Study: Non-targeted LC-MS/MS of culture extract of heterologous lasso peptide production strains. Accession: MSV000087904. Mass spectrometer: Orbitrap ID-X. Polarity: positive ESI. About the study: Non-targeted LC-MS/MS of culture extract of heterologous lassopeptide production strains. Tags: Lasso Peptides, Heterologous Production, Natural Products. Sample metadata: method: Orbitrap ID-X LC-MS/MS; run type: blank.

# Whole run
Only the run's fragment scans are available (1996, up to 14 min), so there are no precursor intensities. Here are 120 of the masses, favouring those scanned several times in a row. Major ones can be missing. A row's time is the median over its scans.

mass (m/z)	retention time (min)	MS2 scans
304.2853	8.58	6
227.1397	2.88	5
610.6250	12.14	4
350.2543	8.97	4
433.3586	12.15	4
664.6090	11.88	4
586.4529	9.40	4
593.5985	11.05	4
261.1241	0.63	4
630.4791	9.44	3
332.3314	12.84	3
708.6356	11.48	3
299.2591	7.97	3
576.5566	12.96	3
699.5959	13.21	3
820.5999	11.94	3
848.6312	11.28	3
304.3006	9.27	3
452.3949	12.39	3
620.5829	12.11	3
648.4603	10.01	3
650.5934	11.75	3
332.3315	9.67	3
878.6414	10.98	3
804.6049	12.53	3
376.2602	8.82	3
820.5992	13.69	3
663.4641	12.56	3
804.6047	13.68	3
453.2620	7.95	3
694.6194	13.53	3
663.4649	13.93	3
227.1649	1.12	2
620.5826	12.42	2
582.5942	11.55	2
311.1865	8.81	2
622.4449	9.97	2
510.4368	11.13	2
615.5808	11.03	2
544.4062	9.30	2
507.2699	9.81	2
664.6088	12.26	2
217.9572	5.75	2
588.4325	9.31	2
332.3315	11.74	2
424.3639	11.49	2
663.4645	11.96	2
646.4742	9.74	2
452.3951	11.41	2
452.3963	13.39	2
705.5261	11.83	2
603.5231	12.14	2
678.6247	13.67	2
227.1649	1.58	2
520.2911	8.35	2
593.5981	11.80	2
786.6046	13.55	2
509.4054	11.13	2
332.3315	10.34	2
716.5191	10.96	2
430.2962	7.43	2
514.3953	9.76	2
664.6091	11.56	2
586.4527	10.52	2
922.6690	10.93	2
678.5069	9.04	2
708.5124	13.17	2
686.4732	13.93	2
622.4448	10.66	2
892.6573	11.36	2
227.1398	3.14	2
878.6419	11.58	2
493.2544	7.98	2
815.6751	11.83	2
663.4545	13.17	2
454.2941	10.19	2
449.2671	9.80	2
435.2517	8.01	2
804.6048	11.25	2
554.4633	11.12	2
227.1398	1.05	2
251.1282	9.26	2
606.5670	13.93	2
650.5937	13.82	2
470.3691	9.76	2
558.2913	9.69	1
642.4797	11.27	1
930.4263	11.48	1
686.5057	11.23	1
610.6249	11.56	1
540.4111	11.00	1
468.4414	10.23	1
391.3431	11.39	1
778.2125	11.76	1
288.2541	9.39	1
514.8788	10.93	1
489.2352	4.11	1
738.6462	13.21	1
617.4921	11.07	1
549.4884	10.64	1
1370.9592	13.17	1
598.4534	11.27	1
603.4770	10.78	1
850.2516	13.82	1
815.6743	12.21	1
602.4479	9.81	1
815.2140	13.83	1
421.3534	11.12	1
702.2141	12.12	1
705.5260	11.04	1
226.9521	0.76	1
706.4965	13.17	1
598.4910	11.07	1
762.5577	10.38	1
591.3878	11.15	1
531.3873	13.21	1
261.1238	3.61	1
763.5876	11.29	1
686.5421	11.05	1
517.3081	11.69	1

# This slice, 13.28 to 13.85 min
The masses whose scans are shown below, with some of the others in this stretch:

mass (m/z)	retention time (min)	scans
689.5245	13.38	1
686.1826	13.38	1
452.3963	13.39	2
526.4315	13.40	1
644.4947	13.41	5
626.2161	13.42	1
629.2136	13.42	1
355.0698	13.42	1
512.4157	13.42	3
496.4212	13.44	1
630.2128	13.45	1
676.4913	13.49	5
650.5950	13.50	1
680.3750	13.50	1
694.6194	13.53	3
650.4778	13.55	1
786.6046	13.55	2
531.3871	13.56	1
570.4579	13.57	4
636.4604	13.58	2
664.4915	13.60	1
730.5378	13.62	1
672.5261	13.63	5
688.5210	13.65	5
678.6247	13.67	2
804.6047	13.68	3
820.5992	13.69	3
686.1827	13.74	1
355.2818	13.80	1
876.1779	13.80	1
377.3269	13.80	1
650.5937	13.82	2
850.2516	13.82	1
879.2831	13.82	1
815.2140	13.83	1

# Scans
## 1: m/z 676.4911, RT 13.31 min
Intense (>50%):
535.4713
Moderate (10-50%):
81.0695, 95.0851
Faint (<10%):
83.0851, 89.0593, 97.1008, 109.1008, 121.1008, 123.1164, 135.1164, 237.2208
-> [M+H]+ of PE 31:1, C36H70NO8P (rule-based lipid annotation).
Peaks: 81.0695 C6H9+ | 83.0851 C6H11+ | 95.0851 C7H11+ | 97.1008 C7H13+ | 109.1008 C8H13+ | 121.1008 C9H13+ | 123.1164 C9H15+ | 135.1164 C10H15+ | 535.4713 C34H63O4+

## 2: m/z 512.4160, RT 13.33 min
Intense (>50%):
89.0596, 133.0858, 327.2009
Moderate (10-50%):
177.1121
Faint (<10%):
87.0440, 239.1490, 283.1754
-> Ion C26H58NO8+, likely [M+NH4]+ of C26H54O8; structure open. Likely class: Organooxygen compounds.
Peaks: 89.0596 C4H9O2+ | 239.1490 C10H23O6+ | 283.1754 C12H27O7+ | 327.2009 C14H31O8+

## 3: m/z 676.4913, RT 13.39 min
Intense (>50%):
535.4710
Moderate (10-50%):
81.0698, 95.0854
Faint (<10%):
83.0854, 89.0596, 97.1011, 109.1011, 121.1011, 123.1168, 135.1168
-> PE 31:1, C36H70NO8P, [M+H]+; phosphatidylethanolamine by its class-specific fragments.
Peaks: 81.0698 C6H9+ | 83.0854 C6H11+ | 95.0854 C7H11+ | 97.1011 C7H13+ | 109.1011 C8H13+ | 121.1011 C9H13+ | 123.1168 C9H15+ | 135.1168 C10H15+ | 535.4710 C34H63O4+

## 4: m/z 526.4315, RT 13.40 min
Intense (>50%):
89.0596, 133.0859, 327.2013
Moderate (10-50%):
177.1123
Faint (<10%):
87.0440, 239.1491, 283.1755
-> Ion C27H60NO8+, likely [M+NH4]+ of C27H56O8; structure open.
Peaks: 239.1491 C10H23O6+ | 283.1755 C12H27O7+ | 327.2013 C14H31O8+
Structure candidates for C27H56O8 [M+NH4]+, most likely first: CCCCCCCCCCCCCOCCOCCOCCOCCOCCOCCOCCO (0.19) | CCCCCCCCCCCC(C)OCCOCCOCCOCCOCCOCCOCCO (in silico) (0.10) | other (0.71)

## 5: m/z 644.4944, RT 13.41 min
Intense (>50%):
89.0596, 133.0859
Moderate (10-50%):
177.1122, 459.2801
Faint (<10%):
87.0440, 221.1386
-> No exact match. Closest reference: Polidocanol, CCCCCCCCCCCCOCCOCCOCCOCCOCCOCCOCCOCCOCCO ([M+NH4]+ 600.4681), shifted by +44.0262 (+C2H4O). Ion C32H70NO11+, neutral C32H66O11. Treat the relationship as a lead only.
Peaks: 87.0440 C4H7O2+ | 89.0596 C4H9O2+ | 221.1386 C10H21O5+ | 459.2801 C20H43O11+

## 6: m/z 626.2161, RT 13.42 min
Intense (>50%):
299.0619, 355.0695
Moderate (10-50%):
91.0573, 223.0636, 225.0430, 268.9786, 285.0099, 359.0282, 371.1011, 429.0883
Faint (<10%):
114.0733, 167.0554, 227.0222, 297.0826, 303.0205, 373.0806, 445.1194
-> Reads as siloxane background ion.

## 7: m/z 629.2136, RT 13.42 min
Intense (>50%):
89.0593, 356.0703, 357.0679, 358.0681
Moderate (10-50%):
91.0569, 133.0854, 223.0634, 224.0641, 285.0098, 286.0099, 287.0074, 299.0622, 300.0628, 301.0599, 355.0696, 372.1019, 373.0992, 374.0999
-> Fragments with one fitting formula: 89.0593 C4H9O2+. Commonly read as 89.0593 (polyethylene glycol unit), though other structures fit.

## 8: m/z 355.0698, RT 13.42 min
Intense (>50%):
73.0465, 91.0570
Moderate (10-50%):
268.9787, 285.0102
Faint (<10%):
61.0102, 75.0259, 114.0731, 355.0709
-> Reads as siloxane background ion.

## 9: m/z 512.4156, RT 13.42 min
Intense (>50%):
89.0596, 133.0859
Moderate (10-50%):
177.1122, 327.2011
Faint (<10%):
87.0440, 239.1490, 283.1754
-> Ion C26H58NO8+, likely [M+NH4]+ of C26H54O8; structure open. Likely class: Organooxygen compounds.
Peaks: 89.0596 C4H9O2+ | 239.1490 C10H23O6+ | 283.1754 C12H27O7+ | 327.2011 C14H31O8+

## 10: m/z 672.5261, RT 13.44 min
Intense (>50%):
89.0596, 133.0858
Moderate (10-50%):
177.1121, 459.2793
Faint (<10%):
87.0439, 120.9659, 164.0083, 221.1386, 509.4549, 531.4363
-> Ion C34H74NO11+, likely [M+NH4]+ of C34H70O11; structure open.
Peaks: 87.0439 C4H7O2+ | 89.0596 C4H9O2+ | 459.2793 C20H43O11+ | 509.4549 C32H61O4+
Structure candidates for C34H70O11 [M+NH4]+, most likely first: CCCCCCCCCCCCCCOCCOCCOCCOCCOCCOCCOCCOCCOCCOCCO (0.28) | CCCCCCCCCCCCC(C)OCCOCCOCCOCCOCCOCCOCCOCCOCCOCCO (in silico) (0.05) | other (0.67)

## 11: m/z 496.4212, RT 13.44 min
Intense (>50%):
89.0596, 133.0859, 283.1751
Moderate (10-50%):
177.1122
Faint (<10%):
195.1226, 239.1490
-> Ion C26H58NO7+, likely [M+NH4]+ of C26H54O7; structure open. Likely class: Organooxygen compounds.
Peaks: 195.1226 C8H19O5+ | 239.1490 C10H23O6+ | 283.1751 C12H27O7+

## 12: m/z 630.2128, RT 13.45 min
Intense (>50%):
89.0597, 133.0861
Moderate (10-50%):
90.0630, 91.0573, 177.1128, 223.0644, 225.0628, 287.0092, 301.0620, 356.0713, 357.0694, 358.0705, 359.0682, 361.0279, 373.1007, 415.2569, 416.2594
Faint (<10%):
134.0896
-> Fragments with one fitting formula: 89.0597 C4H9O2+. Commonly read as 89.0597 (polyethylene glycol unit), though other structures fit.

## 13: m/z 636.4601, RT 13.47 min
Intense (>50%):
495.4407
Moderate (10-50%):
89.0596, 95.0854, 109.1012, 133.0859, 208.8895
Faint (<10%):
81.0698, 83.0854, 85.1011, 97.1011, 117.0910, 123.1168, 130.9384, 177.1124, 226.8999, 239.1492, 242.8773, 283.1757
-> Fragments are those of a phosphatidylethanolamine. Mass fits PE 28:0, C33H66NO8P, as [M+H]+.
Peaks: 81.0698 C6H9+ | 83.0854 C6H11+ | 85.1011 C6H13+ | 95.0854 C7H11+ | 97.1011 C7H13+ | 109.1012 C8H13+ | 117.0910 C6H13O2+ | 123.1168 C9H15+ | 495.4407 C31H59O4+

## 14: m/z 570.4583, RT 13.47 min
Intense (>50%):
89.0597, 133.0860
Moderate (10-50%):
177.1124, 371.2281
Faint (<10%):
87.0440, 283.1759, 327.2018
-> Ion C29H64NO9+, likely [M+NH4]+ of C29H60O9; structure open.
Peaks: 87.0440 C4H7O2+ | 89.0597 C4H9O2+ | 371.2281 C16H35O9+
Structure candidates for C29H60O9 [M+NH4]+, most likely first: CCCCCCCCCCCC(C)OCCOCCOCCOCCOCCOCCOCCOCCO (0.26) | CCCCCCCCCCCCCOCCOCCOCCOCCOCCOCCOCCOCCO (0.14) | CCCCCCCCCCC(CC)OCCOCCOCCOCCOCCOCCOCCOCCO (in silico) (0.04) | CCCCCCC(CCCCCC)OCCOCCOCCOCCOCCOCCOCCOCCO (in silico) (0.03) | other (0.53)

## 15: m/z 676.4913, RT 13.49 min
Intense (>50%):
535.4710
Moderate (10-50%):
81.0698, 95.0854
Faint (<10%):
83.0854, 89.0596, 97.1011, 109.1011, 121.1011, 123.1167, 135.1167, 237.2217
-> Fragments are those of a phosphatidylethanolamine. Mass fits PE 31:1, C36H70NO8P, as [M+H]+. Only the total of carbons and double bonds is known.
Peaks: 81.0698 C6H9+ | 83.0854 C6H11+ | 95.0854 C7H11+ | 97.1011 C7H13+ | 109.1011 C8H13+ | 121.1011 C9H13+ | 123.1167 C9H15+ | 135.1167 C10H15+ | 535.4710 C34H63O4+

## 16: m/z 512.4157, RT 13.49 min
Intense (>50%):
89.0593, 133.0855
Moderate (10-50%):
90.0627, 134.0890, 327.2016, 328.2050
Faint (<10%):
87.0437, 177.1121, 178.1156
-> Ion C26H58NO8+, likely [M+NH4]+ of C26H54O8; structure open.
Peaks: 89.0593 C4H9O2+ | 327.2016 C14H31O8+

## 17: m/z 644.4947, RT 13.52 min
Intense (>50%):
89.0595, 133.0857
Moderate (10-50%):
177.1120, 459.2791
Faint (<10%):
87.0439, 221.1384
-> Ion C32H70NO11+, likely [M+NH4]+ of C32H66O11; structure open.
Peaks: 87.0439 C4H7O2+ | 89.0595 C4H9O2+ | 459.2791 C20H43O11+
Structure candidates for C32H66O11 [M+NH4]+, most likely first: CCCCCCCCCCCCOCCOCCOCCOCCOCCOCCOCCOCCOCCOCCO (0.37) | CC(C)CC(C)CC(CC(C)C)OCCOCCOCCOCCOCCOCCOCCOCCOCCOCCO (0.06) | CCCCCCCCCCC(C)OCCOCCOCCOCCOCCOCCOCCOCCOCCOCCO (in silico) (0.04) | other (0.53)

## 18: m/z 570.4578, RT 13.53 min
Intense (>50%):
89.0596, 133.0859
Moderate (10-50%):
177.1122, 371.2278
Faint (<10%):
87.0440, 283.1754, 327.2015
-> Ion C29H64NO9+, likely [M+NH4]+ of C29H60O9; structure open. Likely class: Organooxygen compounds.
Peaks: 87.0440 C4H7O2+ | 89.0596 C4H9O2+ | 283.1754 C12H27O7+ | 327.2015 C14H31O8+ | 371.2278 C16H35O9+
Structure candidates for C29H60O9 [M+NH4]+, most likely first: CCCCCCCCCCCC(C)OCCOCCOCCOCCOCCOCCOCCOCCO (0.26) | CCCCCCCCCCCCCOCCOCCOCCOCCOCCOCCOCCOCCO (0.14) | CCCCCCCCCCC(CC)OCCOCCOCCOCCOCCOCCOCCOCCO (in silico) (0.04) | CCCCCCC(CCCCCC)OCCOCCOCCOCCOCCOCCOCCOCCO (in silico) (0.03) | other (0.53)

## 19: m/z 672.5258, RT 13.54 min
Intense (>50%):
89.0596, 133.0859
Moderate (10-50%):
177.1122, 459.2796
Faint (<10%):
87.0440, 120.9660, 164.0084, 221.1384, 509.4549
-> Ion C34H74NO11+, likely [M+NH4]+ of C34H70O11; structure open. Likely class: Organooxygen compounds.
Peaks: 87.0440 C4H7O2+ | 89.0596 C4H9O2+ | 459.2796 C20H43O11+
Structure candidates for C34H70O11 [M+NH4]+, most likely first: CCCCCCCCCCCCCCOCCOCCOCCOCCOCCOCCOCCOCCOCCOCCO (0.28) | CCCCCCCCCCCCC(C)OCCOCCOCCOCCOCCOCCOCCOCCOCCOCCO (in silico) (0.05) | other (0.67)

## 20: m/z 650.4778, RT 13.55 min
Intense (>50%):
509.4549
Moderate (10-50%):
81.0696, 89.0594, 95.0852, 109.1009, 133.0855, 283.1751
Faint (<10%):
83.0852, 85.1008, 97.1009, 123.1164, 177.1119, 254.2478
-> Lipid: PE 29:0 (C34H68NO8P, [M+H]+).
Peaks: 81.0696 C6H9+ | 95.0852 C7H11+ | 109.1009 C8H13+ | 123.1164 C9H15+ | 509.4549 C32H61O4+

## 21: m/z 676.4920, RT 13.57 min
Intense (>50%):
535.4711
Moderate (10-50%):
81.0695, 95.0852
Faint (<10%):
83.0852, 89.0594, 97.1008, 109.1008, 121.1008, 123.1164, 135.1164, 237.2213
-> PE 31:1, C36H70NO8P, [M+H]+; phosphatidylethanolamine by its class-specific fragments.
Peaks: 81.0695 C6H9+ | 83.0852 C6H11+ | 95.0852 C7H11+ | 97.1008 C7H13+ | 109.1008 C8H13+ | 121.1008 C9H13+ | 123.1164 C9H15+ | 135.1164 C10H15+ | 535.4711 C34H63O4+

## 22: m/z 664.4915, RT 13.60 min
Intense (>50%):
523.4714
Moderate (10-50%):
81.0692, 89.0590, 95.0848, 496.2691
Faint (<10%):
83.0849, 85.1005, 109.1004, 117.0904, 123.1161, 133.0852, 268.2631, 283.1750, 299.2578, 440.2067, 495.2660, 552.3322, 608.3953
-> PE 30:0, C35H70NO8P, [M+H]+; phosphatidylethanolamine by its class-specific fragments.
Peaks: 81.0692 C6H9+ | 83.0849 C6H11+ | 85.1005 C6H13+ | 95.0848 C7H11+ | 109.1004 C8H13+ | 123.1161 C9H15+ | 268.2631 C17H34NO+ | 523.4714 C33H63O4+

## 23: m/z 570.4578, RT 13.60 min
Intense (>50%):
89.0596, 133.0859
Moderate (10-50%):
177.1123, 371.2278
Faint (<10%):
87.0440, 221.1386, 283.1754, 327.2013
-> Ion C29H64NO9+, likely [M+NH4]+ of C29H60O9; structure open. Likely class: Organooxygen compounds.
Peaks: 87.0440 C4H7O2+ | 89.0596 C4H9O2+ | 283.1754 C12H27O7+ | 327.2013 C14H31O8+ | 371.2278 C16H35O9+
Structure candidates for C29H60O9 [M+NH4]+, most likely first: CCCCCCCCCCCC(C)OCCOCCOCCOCCOCCOCCOCCOCCO (0.26) | CCCCCCCCCCCCCOCCOCCOCCOCCOCCOCCOCCOCCO (0.14) | CCCCCCCCCCC(CC)OCCOCCOCCOCCOCCOCCOCCOCCO (in silico) (0.04) | CCCCCCC(CCCCCC)OCCOCCOCCOCCOCCOCCOCCOCCO (in silico) (0.03) | other (0.53)

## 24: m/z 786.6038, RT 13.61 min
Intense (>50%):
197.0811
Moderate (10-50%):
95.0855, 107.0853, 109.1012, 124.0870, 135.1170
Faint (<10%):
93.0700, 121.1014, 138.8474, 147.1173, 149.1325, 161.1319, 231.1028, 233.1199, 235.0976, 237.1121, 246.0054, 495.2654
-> Fragments with one fitting formula: 149.1325 C11H17+, 135.1170 C10H15+, 124.0870 C6H10N3+, 121.1014 C9H13+, 109.1012 C8H13+, 107.0853 C8H11+, 95.0855 C7H11+, 93.0700 C7H9+.

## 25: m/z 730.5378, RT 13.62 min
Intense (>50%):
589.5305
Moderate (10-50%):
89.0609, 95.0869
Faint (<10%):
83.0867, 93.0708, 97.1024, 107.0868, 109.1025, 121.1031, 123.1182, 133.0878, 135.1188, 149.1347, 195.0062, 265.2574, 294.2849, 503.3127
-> Ion formula probably C40H77NO8P+.
Peaks: 589.5305 C35H74O4P+

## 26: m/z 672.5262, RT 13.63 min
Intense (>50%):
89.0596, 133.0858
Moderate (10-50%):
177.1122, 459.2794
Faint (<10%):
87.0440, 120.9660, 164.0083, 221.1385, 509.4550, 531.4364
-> Ion C34H74NO11+, likely [M+NH4]+ of C34H70O11; structure open. Likely class: Organooxygen compounds.
Peaks: 87.0440 C4H7O2+ | 89.0596 C4H9O2+ | 459.2794 C20H43O11+
Structure candidates for C34H70O11 [M+NH4]+, most likely first: CCCCCCCCCCCCCCOCCOCCOCCOCCOCCOCCOCCOCCOCCOCCO (0.28) | CCCCCCCCCCCCC(C)OCCOCCOCCOCCOCCOCCOCCOCCOCCOCCO (in silico) (0.05) | other (0.67)

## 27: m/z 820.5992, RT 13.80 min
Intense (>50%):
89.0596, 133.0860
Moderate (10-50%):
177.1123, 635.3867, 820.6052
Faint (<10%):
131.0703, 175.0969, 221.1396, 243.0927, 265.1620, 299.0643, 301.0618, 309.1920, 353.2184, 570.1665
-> Fragments with one fitting formula: 131.0703 C6H11O3+, 89.0596 C4H9O2+. Commonly read as 89.0596 (polyethylene glycol unit), though other structures fit.

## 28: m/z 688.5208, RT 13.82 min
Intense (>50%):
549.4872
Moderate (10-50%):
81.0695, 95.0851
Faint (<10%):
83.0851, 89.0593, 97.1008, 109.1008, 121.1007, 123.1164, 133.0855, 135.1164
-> Ion formula probably C34H74NO12+. This scan alone may not settle the call. Some main peaks are unassigned, so the spectrum may be mixed.

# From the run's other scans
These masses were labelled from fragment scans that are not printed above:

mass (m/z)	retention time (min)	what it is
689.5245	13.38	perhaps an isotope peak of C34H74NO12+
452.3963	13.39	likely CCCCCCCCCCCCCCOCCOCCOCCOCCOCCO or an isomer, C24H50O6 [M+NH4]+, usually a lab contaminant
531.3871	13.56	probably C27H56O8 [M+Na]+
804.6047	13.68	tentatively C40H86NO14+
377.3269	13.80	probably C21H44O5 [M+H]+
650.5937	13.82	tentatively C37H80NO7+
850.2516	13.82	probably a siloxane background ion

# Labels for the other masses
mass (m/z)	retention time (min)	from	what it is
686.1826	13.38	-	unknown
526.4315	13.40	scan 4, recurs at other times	probably C27H56O8 [M+NH4]+ (perhaps background, or a peak's tail)
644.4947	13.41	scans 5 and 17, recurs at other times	probably C32H66O11 [M+NH4]+ (perhaps background, or a peak's tail)
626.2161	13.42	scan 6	probably a siloxane background ion
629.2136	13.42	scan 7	unknown
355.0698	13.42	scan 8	probably a siloxane background ion
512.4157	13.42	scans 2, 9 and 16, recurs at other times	probably C26H54O8 [M+NH4]+ (perhaps background, or a peak's tail)
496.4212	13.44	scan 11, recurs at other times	probably C26H54O7 [M+NH4]+ (perhaps background, or a peak's tail)
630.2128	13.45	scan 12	unknown
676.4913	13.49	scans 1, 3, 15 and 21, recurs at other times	PE 31:1, C36H70NO8P [M+H]+ (perhaps background, or a peak's tail)
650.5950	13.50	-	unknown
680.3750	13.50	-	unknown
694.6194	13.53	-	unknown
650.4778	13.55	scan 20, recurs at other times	PE 29:0, C34H68NO8P [M+H]+ (perhaps background, or a peak's tail)
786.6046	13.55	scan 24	unknown
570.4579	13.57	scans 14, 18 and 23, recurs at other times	probably C29H60O9 [M+NH4]+ (perhaps background, or a peak's tail)
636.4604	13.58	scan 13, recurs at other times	PE 28:0, C33H66NO8P [M+H]+ (perhaps background, or a peak's tail)
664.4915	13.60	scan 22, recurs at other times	PE 30:0, C35H70NO8P [M+H]+ (perhaps background, or a peak's tail)
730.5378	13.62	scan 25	tentatively C40H77NO8P+
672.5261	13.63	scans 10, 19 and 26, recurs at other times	probably C34H70O11 [M+NH4]+ (perhaps background, or a peak's tail)
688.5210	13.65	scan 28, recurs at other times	tentatively C34H74NO12+ (the spectrum may be mixed) (perhaps background, or a peak's tail)
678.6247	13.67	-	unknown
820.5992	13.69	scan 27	unknown
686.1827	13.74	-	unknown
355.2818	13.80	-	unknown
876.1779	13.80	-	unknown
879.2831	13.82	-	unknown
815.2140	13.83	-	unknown